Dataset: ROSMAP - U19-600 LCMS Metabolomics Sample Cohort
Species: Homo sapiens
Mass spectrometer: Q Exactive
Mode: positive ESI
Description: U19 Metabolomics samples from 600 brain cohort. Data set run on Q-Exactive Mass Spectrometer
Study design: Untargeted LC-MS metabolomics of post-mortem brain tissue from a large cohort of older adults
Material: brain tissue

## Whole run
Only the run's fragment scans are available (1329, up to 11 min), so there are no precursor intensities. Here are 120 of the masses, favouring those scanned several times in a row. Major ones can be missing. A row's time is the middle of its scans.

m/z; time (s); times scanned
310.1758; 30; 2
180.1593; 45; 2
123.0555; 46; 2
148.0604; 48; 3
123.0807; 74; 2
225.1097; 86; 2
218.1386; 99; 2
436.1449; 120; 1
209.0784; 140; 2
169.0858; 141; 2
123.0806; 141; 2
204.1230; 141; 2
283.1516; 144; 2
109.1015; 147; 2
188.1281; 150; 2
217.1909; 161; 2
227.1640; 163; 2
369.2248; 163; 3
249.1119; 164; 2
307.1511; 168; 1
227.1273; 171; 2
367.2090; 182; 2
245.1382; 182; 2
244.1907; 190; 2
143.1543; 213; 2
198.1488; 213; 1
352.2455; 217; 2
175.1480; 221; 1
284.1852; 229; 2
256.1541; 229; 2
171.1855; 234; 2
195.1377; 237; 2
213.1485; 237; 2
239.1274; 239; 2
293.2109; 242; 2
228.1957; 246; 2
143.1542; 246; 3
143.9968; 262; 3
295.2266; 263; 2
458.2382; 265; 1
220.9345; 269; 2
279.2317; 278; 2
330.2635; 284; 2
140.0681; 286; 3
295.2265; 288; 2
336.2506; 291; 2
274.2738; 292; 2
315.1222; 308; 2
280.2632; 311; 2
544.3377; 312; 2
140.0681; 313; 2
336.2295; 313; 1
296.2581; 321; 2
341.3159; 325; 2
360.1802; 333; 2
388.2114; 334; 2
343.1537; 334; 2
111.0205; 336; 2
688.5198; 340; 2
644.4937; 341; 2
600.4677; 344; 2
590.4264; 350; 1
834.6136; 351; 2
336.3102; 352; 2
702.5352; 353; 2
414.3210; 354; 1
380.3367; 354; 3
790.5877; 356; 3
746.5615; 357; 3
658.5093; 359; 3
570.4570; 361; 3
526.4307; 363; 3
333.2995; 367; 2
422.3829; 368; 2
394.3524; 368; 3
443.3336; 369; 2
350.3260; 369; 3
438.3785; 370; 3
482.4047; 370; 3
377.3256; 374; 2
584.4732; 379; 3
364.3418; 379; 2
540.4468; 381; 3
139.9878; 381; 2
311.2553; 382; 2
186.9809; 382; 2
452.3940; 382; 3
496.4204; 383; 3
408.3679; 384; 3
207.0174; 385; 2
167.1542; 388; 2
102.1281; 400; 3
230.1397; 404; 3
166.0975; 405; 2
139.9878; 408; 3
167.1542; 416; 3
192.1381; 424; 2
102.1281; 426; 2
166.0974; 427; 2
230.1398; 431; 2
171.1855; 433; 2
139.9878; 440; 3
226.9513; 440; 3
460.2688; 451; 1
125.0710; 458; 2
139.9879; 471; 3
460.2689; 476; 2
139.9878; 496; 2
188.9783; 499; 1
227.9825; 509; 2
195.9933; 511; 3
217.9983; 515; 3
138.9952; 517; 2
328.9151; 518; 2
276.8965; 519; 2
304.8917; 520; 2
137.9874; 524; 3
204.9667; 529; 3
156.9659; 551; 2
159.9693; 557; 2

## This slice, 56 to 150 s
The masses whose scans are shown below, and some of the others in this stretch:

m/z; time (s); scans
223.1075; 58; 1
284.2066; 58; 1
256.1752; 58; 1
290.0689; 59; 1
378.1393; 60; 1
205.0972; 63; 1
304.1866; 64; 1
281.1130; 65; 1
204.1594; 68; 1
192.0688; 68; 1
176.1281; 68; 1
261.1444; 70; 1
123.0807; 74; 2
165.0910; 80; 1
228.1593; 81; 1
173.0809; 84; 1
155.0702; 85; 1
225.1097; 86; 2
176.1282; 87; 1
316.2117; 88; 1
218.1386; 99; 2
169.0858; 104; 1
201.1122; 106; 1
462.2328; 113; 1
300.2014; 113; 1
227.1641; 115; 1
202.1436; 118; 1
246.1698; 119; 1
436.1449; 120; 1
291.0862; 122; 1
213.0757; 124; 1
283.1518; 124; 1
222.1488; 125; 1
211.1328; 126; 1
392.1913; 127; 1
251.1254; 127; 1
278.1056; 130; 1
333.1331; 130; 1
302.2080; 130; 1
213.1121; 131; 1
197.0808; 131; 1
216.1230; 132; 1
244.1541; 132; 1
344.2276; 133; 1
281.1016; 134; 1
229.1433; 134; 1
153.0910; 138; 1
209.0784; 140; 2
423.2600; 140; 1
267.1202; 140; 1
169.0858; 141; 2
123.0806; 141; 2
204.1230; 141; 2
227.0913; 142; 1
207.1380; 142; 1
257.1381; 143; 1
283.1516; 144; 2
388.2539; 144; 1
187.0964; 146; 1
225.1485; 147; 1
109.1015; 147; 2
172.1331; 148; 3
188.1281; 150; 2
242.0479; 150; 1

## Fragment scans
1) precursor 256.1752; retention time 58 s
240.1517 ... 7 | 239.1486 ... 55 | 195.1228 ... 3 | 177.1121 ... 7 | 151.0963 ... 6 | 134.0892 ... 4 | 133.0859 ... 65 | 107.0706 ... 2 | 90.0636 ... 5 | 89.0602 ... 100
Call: pentaethylene glycol, OCCOCCOCCOCCOCCO; C10H22O6, [M+NH4]+. No standard was run. Class: Organooxygen compounds.
Ranked candidates for C10H22O6 [M+NH4]+:
  pentaethylene glycol, OCCOCCOCCOCCOCCO: 0.91
  other: 0.09
Peak assignments:
  89.0602 = C4H9O2+ from *CCOCCO
  133.0859 = C6H13O3+ from *CCOCCOCCO
  151.0963 = C6H15O4+ from *OCCOCCOCCO
  177.1121 = C8H17O4+ from *CCOCCOCCOCCO
  239.1486 = C10H23O6+ loss of NH3

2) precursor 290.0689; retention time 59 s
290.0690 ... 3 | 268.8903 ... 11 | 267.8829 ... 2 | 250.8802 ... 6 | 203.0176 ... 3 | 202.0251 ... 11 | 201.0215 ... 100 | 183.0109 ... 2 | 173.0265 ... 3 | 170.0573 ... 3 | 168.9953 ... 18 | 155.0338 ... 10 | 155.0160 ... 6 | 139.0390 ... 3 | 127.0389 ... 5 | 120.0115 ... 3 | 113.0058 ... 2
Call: Ion formula C11H16NO6S+; adduct and structure open. Class: Carboxylic acids and derivatives.
Peak assignments:
  127.0389 = C6H7O3+ loss of C5H9NO3S
  155.0160 = C7H7O2S+ loss of C4H9NO4
  155.0338 = C7H7O4+ loss of C4H9NO2S
  168.9953 = C7H5O3S+ loss of C4H11NO3
  201.0215 = C8H9O4S+ loss of C3H7NO2
  290.0690 = C11H16NO6S+ precursor

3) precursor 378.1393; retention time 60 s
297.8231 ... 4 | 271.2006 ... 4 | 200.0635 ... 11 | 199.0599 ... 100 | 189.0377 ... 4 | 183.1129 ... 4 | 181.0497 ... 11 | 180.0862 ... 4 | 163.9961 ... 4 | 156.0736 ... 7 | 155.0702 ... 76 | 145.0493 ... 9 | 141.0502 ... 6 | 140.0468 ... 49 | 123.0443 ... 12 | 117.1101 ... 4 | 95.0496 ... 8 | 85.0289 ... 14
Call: [M+NH4]+ of C15H20O10: Glucosyringic acid, COc1cc(C(=O)O)cc(OC)c1OC1OC(CO)C(O)C(O)C1O, or an isomer much like it.
Ranked candidates for C15H20O10 [M+NH4]+:
  Glucosyringic acid, COc1cc(C(=O)O)cc(OC)c1OC1OC(CO)C(O)C(O)C1O: 0.40
  Benzoic acid + 1O, 2MeO, O-Hex, COc1cc(C(=O)OC2OC(CO)C(O)C(O)C2O)cc(OC)c1O: 0.12
  other: 0.48
Peak assignments:
  85.0289 = C4H5O2+
  95.0496 = C6H7O+
  123.0443 = C7H7O2+
  140.0468 = C7H8O3+•
  145.0493 = C6H9O4+
  155.0702 = C8H11O3+
  181.0497 = C9H9O4+ loss of C6H15NO6
  199.0599 = C9H11O5+ loss of C6H13NO5

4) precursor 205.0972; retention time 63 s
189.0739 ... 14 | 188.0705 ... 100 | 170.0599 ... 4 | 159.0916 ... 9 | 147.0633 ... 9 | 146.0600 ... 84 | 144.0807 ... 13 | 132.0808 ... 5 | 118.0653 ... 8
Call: Level 2: Tryptophan | C11H12N2O2 | [M+H]+ | NC(Cc1c[nH]c2ccccc12)C(=O)O The isomer O=C(O)CNCc1c[nH]c2ccccc12 fits about as well.
Peak assignments:
  118.0653 = C8H8N+ loss of C3H5NO2
  132.0808 = C9H10N+ loss of C2H3NO2
  144.0807 = C10H10N+ loss of CH3NO2
  146.0600 = C9H8NO+ loss of C2H5NO
  159.0916 = C10H11N2+ loss of CH2O2
  170.0599 = C11H8NO+ loss of H2O + NH3
  188.0705 = C11H10NO2+ loss of NH3

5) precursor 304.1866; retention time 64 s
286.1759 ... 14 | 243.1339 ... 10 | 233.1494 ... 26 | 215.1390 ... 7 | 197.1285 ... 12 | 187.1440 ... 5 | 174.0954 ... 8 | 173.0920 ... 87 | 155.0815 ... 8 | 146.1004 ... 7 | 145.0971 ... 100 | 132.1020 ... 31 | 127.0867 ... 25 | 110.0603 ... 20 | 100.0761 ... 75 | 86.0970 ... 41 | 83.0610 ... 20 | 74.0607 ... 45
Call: C13H26N3O5+; most likely C13H25N3O5 as [M+H]+. No structure assigned.
Ranked candidates for C13H25N3O5 [M+H]+:
  Ala-Thr-Leu, CC(C)CC(NC(=O)C(NC(=O)C(C)N)C(C)O)C(=O)O: 0.11
  Thr-Ala-Leu, CC(C)CC(NC(=O)C(C)NC(=O)C(N)C(C)O)C(=O)O: 0.06
  Ala-Thr-Ile, CCC(C)C(NC(=O)C(NC(=O)C(C)N)C(C)O)C(=O)O: 0.04
  other: 0.79
Peak assignments:
  74.0607 = C3H8NO+
  83.0610 = C4H7N2+
  86.0970 = C5H12N+
  100.0761 = C5H10NO+
  110.0603 = C6H8NO+ loss of C7H18N2O4
  127.0867 = C6H11N2O+ loss of C7H15NO4
  132.1020 = C6H14NO2+ loss of C7H12N2O3
  145.0971 = C6H13N2O2+ loss of C7H13NO3
  155.0815 = C7H11N2O2+ loss of C6H15NO3
  173.0920 = C7H13N2O3+ loss of C6H13NO2
  187.1440 = C9H19N2O2+ loss of C4H7NO3
  197.1285 = C10H17N2O2+ loss of C3H9NO3
  215.1390 = C10H19N2O3+ loss of C3H7NO2
  233.1494 = C10H21N2O4+ loss of C3H5NO
  243.1339 = C11H19N2O4+ loss of C2H7NO
  286.1759 = C13H24N3O4+ loss of H2O

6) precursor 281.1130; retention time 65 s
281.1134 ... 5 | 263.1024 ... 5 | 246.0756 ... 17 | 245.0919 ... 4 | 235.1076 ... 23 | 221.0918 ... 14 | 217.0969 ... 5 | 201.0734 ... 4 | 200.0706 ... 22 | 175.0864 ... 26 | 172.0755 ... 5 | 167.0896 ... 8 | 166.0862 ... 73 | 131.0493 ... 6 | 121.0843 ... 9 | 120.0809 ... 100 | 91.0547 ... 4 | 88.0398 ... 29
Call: Asp-Phe, C13H16N2O5, [M+H]+, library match (level 2). SMILES NC(CC(=O)O)C(=O)NC(Cc1ccccc1)C(=O)O.
Peak assignments:
  88.0398 = C3H6NO2+ loss of C10H11NO3
  91.0547 = C7H7+ benzyl/tropylium
  120.0809 = C8H10N+ phenylalanine immonium
  131.0493 = C9H7O+ loss of C4H10N2O4
  166.0862 = C9H12NO2+ from *NC(Cc1ccccc1)C(=O)O
  172.0755 = C11H10NO+ loss of C2H7NO4
  175.0864 = C10H11N2O+ loss of C3H6O4
  200.0706 = C12H10NO2+
  217.0969 = C12H13N2O2+ loss of CH2O2 + H2O
  221.0918 = C11H13N2O3+ from *C(N)C(=O)NC(Cc1ccccc1)C(=O)O
  235.1076 = C12H15N2O3+ loss of CH2O2
  245.0919 = C13H13N2O3+ loss of 2 H2O
  263.1024 = C13H15N2O4+ loss of H2O
  281.1134 = C13H17N2O5+ precursor

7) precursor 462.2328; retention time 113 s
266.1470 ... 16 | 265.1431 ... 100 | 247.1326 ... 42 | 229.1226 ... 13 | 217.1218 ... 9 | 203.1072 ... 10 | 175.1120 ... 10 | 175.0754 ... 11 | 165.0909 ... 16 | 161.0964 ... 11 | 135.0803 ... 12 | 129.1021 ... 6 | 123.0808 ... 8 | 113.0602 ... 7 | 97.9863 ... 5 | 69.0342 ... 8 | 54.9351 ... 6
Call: C21H36NO10+; most likely C21H32O10 as [M+NH4]+. No structure assigned. Class: Prenol lipids.
Ranked candidates for C21H32O10 [M+NH4]+:
  dihydrophaseic acid 4-O-glucoside, CC(C=CC1(O)C2(C)COC1(C)CC(OC1OC(CO)C(O)C(O)C1O)C2)=CC(=O)O: 0.43
  CC1C2(OC3OC(CO)C(O)C(O)C3O)CC34CC(=O)OC3(CC(O)C4C)C1(C)CO2: 0.11
  other: 0.46
Peak assignments:
  69.0342 = C4H5O+
  113.0602 = C6H9O2+
  123.0808 = C8H11O+
  135.0803 = C9H11O+
  161.0964 = C11H13O+
  165.0909 = C10H13O2+
  175.0754 = C11H11O2+
  175.1120 = C12H15O+
  203.1072 = C13H15O2+
  217.1218 = C14H17O2+
  229.1226 = C15H17O2+
  247.1326 = C15H19O3+
  265.1431 = C15H21O4+ loss of C6H15NO6

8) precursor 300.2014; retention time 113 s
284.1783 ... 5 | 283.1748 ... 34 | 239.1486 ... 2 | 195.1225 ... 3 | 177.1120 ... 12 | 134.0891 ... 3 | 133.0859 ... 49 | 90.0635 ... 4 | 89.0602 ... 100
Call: Hexaethylene glycol, OCCOCCOCCOCCOCCOCCO; C12H26O7, [M+NH4]+. No standard was run.
Ranked candidates for C12H26O7 [M+NH4]+:
  Hexaethylene glycol, OCCOCCOCCOCCOCCOCCO: 0.94
  other: 0.06
Peak assignments:
  89.0602 = C4H9O2+ from *CCOCCO
  133.0859 = C6H13O3+ from *CCOCCOCCO
  283.1748 = C12H27O7+ loss of NH3

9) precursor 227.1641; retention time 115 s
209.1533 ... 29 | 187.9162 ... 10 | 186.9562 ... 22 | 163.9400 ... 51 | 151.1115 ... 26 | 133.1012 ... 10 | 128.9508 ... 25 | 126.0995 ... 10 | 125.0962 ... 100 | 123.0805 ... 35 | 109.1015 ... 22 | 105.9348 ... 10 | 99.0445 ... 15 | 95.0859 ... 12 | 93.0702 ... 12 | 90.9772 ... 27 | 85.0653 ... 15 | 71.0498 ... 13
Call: C13H23O3+; most likely C13H22O3 as [M+H]+. No structure assigned.
Peak assignments:
  71.0498 = C4H7O+ loss of C9H16O2
  85.0653 = C5H9O+ loss of C8H14O2
  93.0702 = C7H9+ loss of C6H14O3
  95.0859 = C7H11+ loss of C6H12O3
  99.0445 = C5H7O2+ loss of C8H16O
  109.1015 = C8H13+ loss of C5H10O3
  123.0805 = C8H11O+ loss of C5H12O2
  125.0962 = C8H13O+ loss of C5H10O2
  133.1012 = C10H13+
  151.1115 = C10H15O+ loss of C3H8O2
  209.1533 = C13H21O2+ loss of H2O

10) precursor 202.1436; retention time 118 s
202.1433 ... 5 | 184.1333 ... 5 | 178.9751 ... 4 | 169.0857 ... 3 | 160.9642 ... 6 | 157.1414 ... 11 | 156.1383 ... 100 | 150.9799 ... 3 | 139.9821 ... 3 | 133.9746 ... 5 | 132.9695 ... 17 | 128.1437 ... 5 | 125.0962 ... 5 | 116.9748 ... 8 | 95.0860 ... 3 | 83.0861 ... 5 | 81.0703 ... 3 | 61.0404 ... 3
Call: Ion formula C10H20NO3+; adduct and structure open.
Peak assignments:
  83.0861 = C6H11+ loss of C4H9NO3
  125.0962 = C8H13O+ loss of C2H7NO2
  128.1437 = C8H18N+ loss of C2H2O3
  156.1383 = C9H18NO+ loss of CH2O2
  184.1333 = C10H18NO2+ loss of H2O
  202.1433 = C10H20NO3+ precursor

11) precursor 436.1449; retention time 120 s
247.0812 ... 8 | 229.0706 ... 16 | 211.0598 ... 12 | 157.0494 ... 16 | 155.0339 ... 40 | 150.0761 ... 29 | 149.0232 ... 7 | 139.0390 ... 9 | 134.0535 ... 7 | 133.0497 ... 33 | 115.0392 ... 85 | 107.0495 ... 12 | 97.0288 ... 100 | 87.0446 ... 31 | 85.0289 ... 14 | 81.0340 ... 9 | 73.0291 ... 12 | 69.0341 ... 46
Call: Ion formula C17H26NO12+; adduct and structure open.
Peak assignments:
  69.0341 = C4H5O+
  73.0291 = C3H5O2+
  81.0340 = C5H5O+
  85.0289 = C4H5O2+
  87.0446 = C4H7O2+
  97.0288 = C5H5O2+
  107.0495 = C7H7O+
  115.0392 = C5H7O3+
  133.0497 = C5H9O4+
  139.0390 = C7H7O3+
  149.0232 = C8H5O3+
  150.0761 = C5H12NO4+
  155.0339 = C7H7O4+
  157.0494 = C7H9O4+
  211.0598 = C10H11O5+
  229.0706 = C10H13O6+
  247.0812 = C10H15O7+ loss of C7H11NO5

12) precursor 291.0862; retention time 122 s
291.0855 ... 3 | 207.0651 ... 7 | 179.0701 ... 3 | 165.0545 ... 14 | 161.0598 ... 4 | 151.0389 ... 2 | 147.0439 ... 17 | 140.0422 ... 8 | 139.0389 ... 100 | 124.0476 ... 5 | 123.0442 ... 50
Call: epicatechin, C15H14O6, [M+H]+, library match (level 2). SMILES OC1Cc2c(O)cc(O)cc2OC1c1ccc(O)c(O)c1 The spectrum does not separate it from 3`,4,4`,5,7-Pentahydroxyflavan (Oc1cc(O)c2c(c1)OC(c1ccc(O)c(O)c1)CC2O).
Peak assignments:
  123.0442 = C7H7O2+ loss of C8H8O4
  139.0389 = C7H7O3+ loss of C8H8O3
  147.0439 = C9H7O2+ loss of C6H8O4
  151.0389 = C8H7O3+ loss of C7H8O3
  161.0598 = C10H9O2+ loss of C5H6O4
  165.0545 = C9H9O3+ loss of C6H6O3
  179.0701 = C10H11O3+ loss of C5H4O3
  207.0651 = C11H11O4+ loss of C4H4O2
  291.0855 = C15H15O6+ precursor

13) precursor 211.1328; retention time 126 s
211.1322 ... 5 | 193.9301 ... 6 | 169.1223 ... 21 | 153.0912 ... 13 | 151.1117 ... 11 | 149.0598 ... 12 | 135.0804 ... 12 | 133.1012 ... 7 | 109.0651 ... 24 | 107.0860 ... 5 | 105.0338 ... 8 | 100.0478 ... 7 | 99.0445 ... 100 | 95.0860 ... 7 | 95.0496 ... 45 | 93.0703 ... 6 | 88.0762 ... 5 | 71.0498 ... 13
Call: Ion formula C12H19O3+; adduct and structure open.
Peak assignments:
  71.0498 = C4H7O+ loss of C8H12O2
  93.0703 = C7H9+ loss of C5H10O3
  95.0496 = C6H7O+ loss of C6H12O2
  95.0860 = C7H11+ loss of C5H8O3
  99.0445 = C5H7O2+ loss of C7H12O
  105.0338 = C7H5O+
  107.0860 = C8H11+ loss of C4H8O3
  109.0651 = C7H9O+ loss of C5H10O2
  133.1012 = C10H13+ loss of C2H6O3
  135.0804 = C9H11O+ loss of C3H8O2
  149.0598 = C9H9O2+
  151.1117 = C10H15O+ loss of C2H4O2
  153.0912 = C9H13O2+ loss of C3H6O
  169.1223 = C10H17O2+ loss of C2H2O
  211.1322 = C12H19O3+ precursor

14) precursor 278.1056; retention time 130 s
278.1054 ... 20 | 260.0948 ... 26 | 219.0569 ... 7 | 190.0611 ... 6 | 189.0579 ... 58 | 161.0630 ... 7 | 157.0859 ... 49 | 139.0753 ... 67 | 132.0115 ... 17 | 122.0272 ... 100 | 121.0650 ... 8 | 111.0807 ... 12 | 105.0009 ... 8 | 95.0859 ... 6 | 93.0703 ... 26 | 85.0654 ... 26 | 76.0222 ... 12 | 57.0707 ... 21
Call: C11H20NO5S+; most likely C11H19NO5S as [M+H]+. No structure assigned. Class: Carboxylic acids and derivatives.
Peak assignments:
  57.0707 = C4H9+
  76.0222 = C2H6NS+
  85.0654 = C5H9O+ loss of C6H11NO4S
  93.0703 = C7H9+ loss of C4H11NO5S
  95.0859 = C7H11+ loss of C4H9NO5S
  105.0009 = C3H5O2S+ loss of C8H15NO3
  111.0807 = C7H11O+ loss of C4H9NO4S
  121.0650 = C8H9O+
  122.0272 = C3H8NO2S+ loss of C8H12O3
  132.0115 = C4H6NO2S+ loss of C7H14O3
  139.0753 = C8H11O2+ loss of C3H9NO3S
  157.0859 = C8H13O3+ loss of C3H7NO2S
  161.0630 = C7H13O2S+ loss of C4H7NO3
  189.0579 = C8H13O3S+ loss of C3H7NO2
  260.0948 = C11H18NO4S+ loss of H2O
  278.1054 = C11H20NO5S+ precursor

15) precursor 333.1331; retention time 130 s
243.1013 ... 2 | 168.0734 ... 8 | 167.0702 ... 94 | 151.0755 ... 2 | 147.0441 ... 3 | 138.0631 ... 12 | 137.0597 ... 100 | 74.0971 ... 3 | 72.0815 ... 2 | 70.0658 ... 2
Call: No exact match. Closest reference: Epiafzelechin Trimethyl Ether, COc1ccc(C2Oc3cc(OC)cc(OC)c3CC2O)cc1 ([M+H]+ 317.1384), shifted by +15.9949 (+O). Ion C18H21O6+, neutral C18H20O6. The formula is firmer than the structure.
Peak assignments:
  137.0597 = C8H9O2+ loss of C10H12O4
  151.0755 = C9H11O2+ loss of C9H10O4
  167.0702 = C9H11O3+ loss of C9H10O3

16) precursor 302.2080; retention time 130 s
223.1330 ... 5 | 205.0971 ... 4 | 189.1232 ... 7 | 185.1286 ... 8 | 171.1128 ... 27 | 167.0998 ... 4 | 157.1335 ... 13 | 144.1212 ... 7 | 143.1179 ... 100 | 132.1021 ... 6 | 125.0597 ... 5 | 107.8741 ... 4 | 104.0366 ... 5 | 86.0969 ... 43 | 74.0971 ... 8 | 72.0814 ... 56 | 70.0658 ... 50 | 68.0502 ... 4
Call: C14H28N3O4+; most likely C14H27N3O4 as [M+H]+. No structure assigned.
Ranked candidates for C14H27N3O4 [M+H]+:
  Ala-Val-Ile, CCC(C)C(NC(=O)C(NC(=O)C(C)N)C(C)C)C(=O)O: 0.17
  Ala-Val-Leu, CC(C)CC(NC(=O)C(NC(=O)C(C)N)C(C)C)C(=O)O: 0.12
  other: 0.71
Peak assignments:
  68.0502 = C4H6N+
  70.0658 = C4H8N+
  72.0814 = C4H10N+
  74.0971 = C4H12N+
  86.0969 = C5H12N+
  125.0597 = C7H9O2+ loss of C7H19N3O2
  132.1021 = C6H14NO2+ loss of C8H14N2O2
  143.1179 = C7H15N2O+ loss of C7H13NO3
  157.1335 = C8H17N2O+ loss of C6H11NO3
  171.1128 = C8H15N2O2+ loss of C6H13NO2
  185.1286 = C9H17N2O2+ loss of C5H11NO2
  189.1232 = C8H17N2O3+ loss of C6H11NO
  223.1330 = C13H19O3+

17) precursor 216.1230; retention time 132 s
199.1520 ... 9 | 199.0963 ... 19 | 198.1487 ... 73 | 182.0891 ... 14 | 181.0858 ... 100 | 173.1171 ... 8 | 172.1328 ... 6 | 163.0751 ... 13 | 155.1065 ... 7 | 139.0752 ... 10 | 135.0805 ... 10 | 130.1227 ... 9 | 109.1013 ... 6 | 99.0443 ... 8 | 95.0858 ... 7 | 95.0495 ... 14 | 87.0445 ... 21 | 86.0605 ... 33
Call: Ion formula C10H18NO4+; adduct and structure open.
Peak assignments:
  87.0445 = C4H7O2+ loss of C6H11NO2
  95.0495 = C6H7O+ loss of C4H11NO3
  95.0858 = C7H11+ loss of C3H7NO4
  99.0443 = C5H7O2+ loss of C5H11NO2
  109.1013 = C8H13+ loss of C2H5NO4
  135.0805 = C9H11O+
  139.0752 = C8H11O2+ loss of C2H7NO2
  155.1065 = C9H15O2+ loss of CH3NO2
  163.0751 = C10H11O2+ loss of 2 H2O + NH3
  172.1328 = C9H18NO2+ loss of CO2
  173.1171 = C9H17O3+ loss of HNCO
  181.0858 = C10H13O3+ loss of H2O + NH3
  199.0963 = C10H15O4+ loss of NH3

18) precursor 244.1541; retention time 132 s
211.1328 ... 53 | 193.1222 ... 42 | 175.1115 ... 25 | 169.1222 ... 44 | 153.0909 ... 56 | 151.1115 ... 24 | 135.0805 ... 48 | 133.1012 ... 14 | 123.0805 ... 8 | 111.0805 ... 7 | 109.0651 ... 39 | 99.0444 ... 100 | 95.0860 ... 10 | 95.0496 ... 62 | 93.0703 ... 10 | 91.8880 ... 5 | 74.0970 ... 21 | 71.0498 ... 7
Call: Ion formula C12H22NO4+; adduct and structure open.
Peak assignments:
  71.0498 = C4H7O+ loss of C8H15NO3
  74.0970 = C4H12N+ loss of C8H10O4
  93.0703 = C7H9+ loss of C5H13NO4
  95.0496 = C6H7O+ loss of C6H15NO3
  95.0860 = C7H11+ loss of C5H11NO4
  99.0444 = C5H7O2+ loss of C7H15NO2
  109.0651 = C7H9O+ loss of C5H13NO3
  111.0805 = C7H11O+ loss of C5H11NO3
  123.0805 = C8H11O+ loss of C4H11NO3
  133.1012 = C10H13+
  135.0805 = C9H11O+
  151.1115 = C10H15O+ loss of C2H7NO3
  153.0909 = C9H13O2+ loss of C3H9NO2
  169.1222 = C10H17O2+ loss of C2H5NO2

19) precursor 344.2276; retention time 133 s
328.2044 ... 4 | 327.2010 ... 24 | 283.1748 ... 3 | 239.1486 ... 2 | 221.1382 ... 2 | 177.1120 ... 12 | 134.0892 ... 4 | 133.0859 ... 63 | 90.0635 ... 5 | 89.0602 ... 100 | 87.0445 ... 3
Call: heptaethylene glycol, OCCOCCOCCOCCOCCOCCOCCO; C14H30O8, [M+NH4]+. No standard was run. Class: Organooxygen compounds.
Ranked candidates for C14H30O8 [M+NH4]+:
  heptaethylene glycol, OCCOCCOCCOCCOCCOCCOCCO: 0.96
  other: 0.04
Peak assignments:
  89.0602 = C4H9O2+ from *CCOCCO
  133.0859 = C6H13O3+ from *CCOCCOCCO
  177.1120 = C8H17O4+ from *CCOCCOCCOCCO

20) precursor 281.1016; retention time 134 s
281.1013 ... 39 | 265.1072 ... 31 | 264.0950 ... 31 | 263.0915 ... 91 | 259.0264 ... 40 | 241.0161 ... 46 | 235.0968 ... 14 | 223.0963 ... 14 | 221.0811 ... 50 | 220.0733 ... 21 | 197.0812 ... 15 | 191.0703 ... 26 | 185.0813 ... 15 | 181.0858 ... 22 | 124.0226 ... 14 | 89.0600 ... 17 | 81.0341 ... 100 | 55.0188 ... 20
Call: C14H17O6+; most likely C14H16O6 as [M+H]+. No structure assigned.
Ranked candidates for C14H16O6 [M+H]+:
  Zhepeiresinol, COc1cc(C2OCC3C(=O)OCC32)cc(OC)c1O: 0.07
  4-(3,4,5-trimethoxybenzoyl)oxolan-2-one, COc1cc(C(=O)C2COC(=O)C2)cc(OC)c1OC: 0.06
  other: 0.87
Peak assignments:
  55.0188 = C3H3O+
  81.0341 = C5H5O+
  89.0600 = C4H9O2+ loss of C10H8O4
  181.0858 = C10H13O3+ loss of C4H4O3
  185.0813 = C9H13O4+ loss of C5H4O2
  191.0703 = C11H11O3+ loss of C3H6O3
  197.0812 = C10H13O4+ loss of C4H4O2
  220.0733 = C12H12O4+•
  221.0811 = C12H13O4+ loss of C2H4O2
  223.0963 = C12H15O4+ loss of C2H2O2
  235.0968 = C13H15O4+ loss of CH2O2
  263.0915 = C14H15O5+ loss of H2O
  281.1013 = C14H17O6+ precursor

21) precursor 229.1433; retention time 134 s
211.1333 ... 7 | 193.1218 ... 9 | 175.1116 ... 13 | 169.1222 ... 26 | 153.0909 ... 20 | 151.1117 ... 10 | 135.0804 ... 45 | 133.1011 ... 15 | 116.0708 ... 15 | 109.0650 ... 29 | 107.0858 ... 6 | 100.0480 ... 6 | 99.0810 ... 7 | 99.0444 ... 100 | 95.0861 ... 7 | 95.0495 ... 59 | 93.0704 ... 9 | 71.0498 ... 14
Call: C12H21O4+; most likely C12H20O4 as [M+H]+. No structure assigned.
Peak assignments:
  71.0498 = C4H7O+ loss of C8H14O3
  93.0704 = C7H9+ loss of C5H12O4
  95.0495 = C6H7O+ loss of C6H14O3
  95.0861 = C7H11+ loss of C5H10O4
  99.0444 = C5H7O2+ loss of C7H14O2
  99.0810 = C6H11O+ loss of C6H10O3
  107.0858 = C8H11+ loss of C4H10O4
  109.0650 = C7H9O+ loss of C5H12O3
  133.1011 = C10H13+
  135.0804 = C9H11O+
  151.1117 = C10H15O+ loss of C2H6O3
  153.0909 = C9H13O2+ loss of C3H8O2
  169.1222 = C10H17O2+ loss of C2H4O2
  175.1116 = C12H15O+ loss of 3 H2O
  193.1218 = C12H17O2+ loss of 2 H2O
  211.1333 = C12H19O3+ loss of H2O

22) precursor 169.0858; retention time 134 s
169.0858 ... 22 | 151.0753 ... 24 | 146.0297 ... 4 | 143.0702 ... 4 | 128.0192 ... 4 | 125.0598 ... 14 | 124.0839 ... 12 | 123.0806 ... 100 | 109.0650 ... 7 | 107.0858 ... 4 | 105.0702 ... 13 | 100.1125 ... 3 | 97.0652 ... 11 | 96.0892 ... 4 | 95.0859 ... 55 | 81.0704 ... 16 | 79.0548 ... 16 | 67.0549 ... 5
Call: Level 3: related to the [M+H]+ ion of Terrein, CCCC1CC(=O)C(=O)C1=O, with +CH2 (+14.0157 Da). So [M+H]+ of C9H12O3. Probably one more CH2 (methylated form or homolog); the site is not known. The formula is firmer than the structure.
Peak assignments:
  67.0549 = C5H7+ loss of C4H6O3
  79.0548 = C6H7+ loss of C3H6O3
  81.0704 = C6H9+ loss of C3H4O3
  95.0859 = C7H11+ loss of C2H2O3
  97.0652 = C6H9O+ loss of C3H4O2
  105.0702 = C8H9+ loss of CH2O2 + H2O
  107.0858 = C8H11+ loss of CH2O3
  109.0650 = C7H9O+ loss of C2H4O2
  123.0806 = C8H11O+ loss of CH2O2
  125.0598 = C7H9O2+ loss of C2H4O
  151.0753 = C9H11O2+ loss of H2O
  169.0858 = C9H13O3+ precursor

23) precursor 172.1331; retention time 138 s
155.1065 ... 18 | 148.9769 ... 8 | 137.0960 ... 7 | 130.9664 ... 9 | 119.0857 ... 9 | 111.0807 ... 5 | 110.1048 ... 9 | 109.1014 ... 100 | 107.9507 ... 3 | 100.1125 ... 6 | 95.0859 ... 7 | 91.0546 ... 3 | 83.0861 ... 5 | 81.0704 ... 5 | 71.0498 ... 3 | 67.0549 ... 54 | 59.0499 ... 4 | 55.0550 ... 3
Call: C9H18NO2+; most likely C9H14O2 as [M+NH4]+. No structure assigned.
Peak assignments:
  59.0499 = C3H7O+ loss of C6H11NO
  67.0549 = C5H7+ loss of C4H11NO2
  81.0704 = C6H9+ loss of C3H9NO2
  83.0861 = C6H11+ loss of C3H7NO2
  95.0859 = C7H11+ loss of C2H7NO2
  109.1014 = C8H13+ loss of CH5NO2
  111.0807 = C7H11O+ loss of C2H7NO
  119.0857 = C9H11+ loss of 2 H2O + NH3
  137.0960 = C9H13O+ loss of H2O + NH3
  155.1065 = C9H15O2+ loss of NH3

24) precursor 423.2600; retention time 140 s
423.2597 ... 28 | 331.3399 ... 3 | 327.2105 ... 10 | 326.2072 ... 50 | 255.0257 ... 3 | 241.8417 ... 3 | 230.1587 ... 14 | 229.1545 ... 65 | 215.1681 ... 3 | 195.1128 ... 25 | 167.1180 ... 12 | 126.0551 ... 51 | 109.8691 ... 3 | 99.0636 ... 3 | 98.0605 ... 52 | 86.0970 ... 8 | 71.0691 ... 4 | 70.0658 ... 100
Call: C21H35N4O5+; most likely C21H34N4O5 as [M+H]+. No structure assigned.
Ranked candidates for C21H34N4O5 [M+H]+:
  CC(C)CC(NC(=O)C1CCCN1C(=O)C1CCCN1C(=O)C1CCCN1)C(=O)O (in silico): 0.09
  CCC(C)C(NC(=O)C1CCCN1C(=O)C1CCCN1C(=O)C1CCCN1)C(=O)O (in silico): 0.09
  other: 0.82
Peak assignments:
  70.0658 = C4H8N+
  86.0970 = C5H12N+
  98.0605 = C5H8NO+
  126.0551 = C6H8NO2+
  167.1180 = C9H15N2O+
  195.1128 = C10H15N2O2+
  229.1545 = C11H21N2O3+ loss of C10H14N2O2
  326.2072 = C16H28N3O4+ loss of C5H7NO
  423.2597 = C21H35N4O5+ precursor

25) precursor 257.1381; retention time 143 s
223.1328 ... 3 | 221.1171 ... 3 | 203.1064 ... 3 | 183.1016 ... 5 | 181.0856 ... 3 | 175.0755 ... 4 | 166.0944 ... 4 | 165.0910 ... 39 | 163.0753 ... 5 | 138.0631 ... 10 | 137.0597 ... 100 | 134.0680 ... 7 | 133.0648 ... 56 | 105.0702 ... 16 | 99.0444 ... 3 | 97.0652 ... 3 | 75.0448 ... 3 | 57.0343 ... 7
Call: C13H21O5+; most likely C13H20O5 as [M+H]+. No structure assigned.
Ranked candidates for C13H20O5 [M+H]+:
  2-[4-(3-Hydroxypropyl)-2-methoxyphenoxy]-1,3-propanediol, COc1cc(CCCO)ccc1OC(CO)CO: 0.18
  other: 0.82
Peak assignments:
  57.0343 = C3H5O+
  105.0702 = C8H9+ loss of C5H12O5
  133.0648 = C9H9O+
  137.0597 = C8H9O2+ loss of C5H12O3
  163.0753 = C10H11O2+
  165.0910 = C10H13O2+ loss of C3H8O3
  183.1016 = C10H15O3+ loss of C3H6O2

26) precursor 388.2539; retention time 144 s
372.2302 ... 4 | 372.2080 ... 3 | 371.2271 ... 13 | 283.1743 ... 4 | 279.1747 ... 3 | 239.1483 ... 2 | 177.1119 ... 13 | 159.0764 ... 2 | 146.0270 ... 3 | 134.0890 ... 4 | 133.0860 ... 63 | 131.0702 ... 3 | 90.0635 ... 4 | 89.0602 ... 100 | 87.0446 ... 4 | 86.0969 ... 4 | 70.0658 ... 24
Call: Ion formula C16H38NO9+; adduct and structure open.
Peak assignments:
  89.0602 = C4H9O2+
  133.0860 = C6H13O3+
  177.1119 = C8H17O4+

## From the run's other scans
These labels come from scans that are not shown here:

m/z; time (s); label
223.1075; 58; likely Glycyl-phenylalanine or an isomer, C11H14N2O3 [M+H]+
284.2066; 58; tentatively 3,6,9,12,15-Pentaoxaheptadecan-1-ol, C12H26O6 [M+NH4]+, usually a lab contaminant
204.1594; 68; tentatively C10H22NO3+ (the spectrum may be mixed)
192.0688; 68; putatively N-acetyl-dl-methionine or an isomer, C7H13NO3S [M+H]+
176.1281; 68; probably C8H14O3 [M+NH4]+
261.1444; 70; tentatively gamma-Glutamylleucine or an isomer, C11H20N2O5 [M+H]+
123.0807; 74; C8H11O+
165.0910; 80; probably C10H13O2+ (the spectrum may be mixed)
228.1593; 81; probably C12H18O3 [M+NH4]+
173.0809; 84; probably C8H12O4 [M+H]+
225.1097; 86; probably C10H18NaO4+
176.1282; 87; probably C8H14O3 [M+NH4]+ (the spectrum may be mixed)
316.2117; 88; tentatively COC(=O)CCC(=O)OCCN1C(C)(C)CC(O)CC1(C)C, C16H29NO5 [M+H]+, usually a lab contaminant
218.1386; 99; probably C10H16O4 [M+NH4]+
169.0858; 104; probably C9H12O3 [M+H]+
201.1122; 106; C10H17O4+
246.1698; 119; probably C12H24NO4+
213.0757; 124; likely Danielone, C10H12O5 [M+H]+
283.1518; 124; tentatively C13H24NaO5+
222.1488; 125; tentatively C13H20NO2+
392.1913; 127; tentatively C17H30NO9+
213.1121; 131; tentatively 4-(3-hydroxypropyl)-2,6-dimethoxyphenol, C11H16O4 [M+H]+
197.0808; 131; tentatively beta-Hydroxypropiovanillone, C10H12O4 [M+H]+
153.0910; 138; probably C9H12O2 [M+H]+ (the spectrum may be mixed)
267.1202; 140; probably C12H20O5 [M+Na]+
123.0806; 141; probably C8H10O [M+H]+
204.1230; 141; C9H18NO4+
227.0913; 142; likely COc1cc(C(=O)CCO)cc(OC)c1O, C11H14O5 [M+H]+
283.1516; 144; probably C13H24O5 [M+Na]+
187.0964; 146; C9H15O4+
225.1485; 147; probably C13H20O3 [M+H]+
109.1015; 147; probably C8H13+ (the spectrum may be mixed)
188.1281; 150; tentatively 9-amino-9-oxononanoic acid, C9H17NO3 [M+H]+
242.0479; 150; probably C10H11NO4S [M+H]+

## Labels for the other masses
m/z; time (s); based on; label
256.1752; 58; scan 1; pentaethylene glycol, C10H22O6 [M+NH4]+, usually a lab contaminant
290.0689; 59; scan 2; C11H16NO6S+
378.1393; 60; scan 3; Glucosyringic acid or an isomer, C15H20O10 [M+NH4]+
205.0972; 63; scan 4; putatively Tryptophan or an isomer, C11H12N2O2 [M+H]+
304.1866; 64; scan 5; probably C13H25N3O5 [M+H]+
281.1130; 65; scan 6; putatively Asp-Phe, C13H16N2O5 [M+H]+
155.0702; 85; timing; probably [M+H-H2O]+ of the molecule that gives 173.0809 (C8H12O4)
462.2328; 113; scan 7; probably C21H32O10 [M+NH4]+
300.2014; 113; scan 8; Hexaethylene glycol, C12H26O7 [M+NH4]+, usually a lab contaminant
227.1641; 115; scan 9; probably C13H22O3 [M+H]+
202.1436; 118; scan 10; C10H20NO3+
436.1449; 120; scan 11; C17H26NO12+
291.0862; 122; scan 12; putatively epicatechin or an isomer, C15H14O6 [M+H]+
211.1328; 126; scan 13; C12H19O3+
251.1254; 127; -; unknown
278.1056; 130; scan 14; probably C11H19NO5S [M+H]+
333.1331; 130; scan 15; probably C18H20O6 [M+H]+
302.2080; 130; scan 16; probably C14H27N3O4 [M+H]+
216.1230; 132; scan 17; C10H18NO4+
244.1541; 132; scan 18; C12H22NO4+
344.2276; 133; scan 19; heptaethylene glycol, C14H30O8 [M+NH4]+, usually a lab contaminant
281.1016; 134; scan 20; probably C14H16O6 [M+H]+
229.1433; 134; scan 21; probably C12H20O4 [M+H]+
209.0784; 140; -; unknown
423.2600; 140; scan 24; probably C21H34N4O5 [M+H]+
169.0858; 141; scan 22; probably C9H12O3 [M+H]+
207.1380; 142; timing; probably [M+H-H2O]+ of the molecule that gives 225.1485 (C13H20O3)
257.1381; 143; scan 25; probably C13H20O5 [M+H]+
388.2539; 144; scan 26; C16H38NO9+
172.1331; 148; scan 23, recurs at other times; probably C9H14O2 [M+NH4]+ (perhaps background, or a peak's tail)

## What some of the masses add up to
- At 84 s, 2 masses probably come from one molecule, C8H12O4: 173.0809 [M+H]+ and 155.0702 [M+H-H2O]+.
- At 147 s, 2 masses probably come from one molecule, C13H20O3: 225.1485 [M+H]+ and 207.1380 [M+H-H2O]+.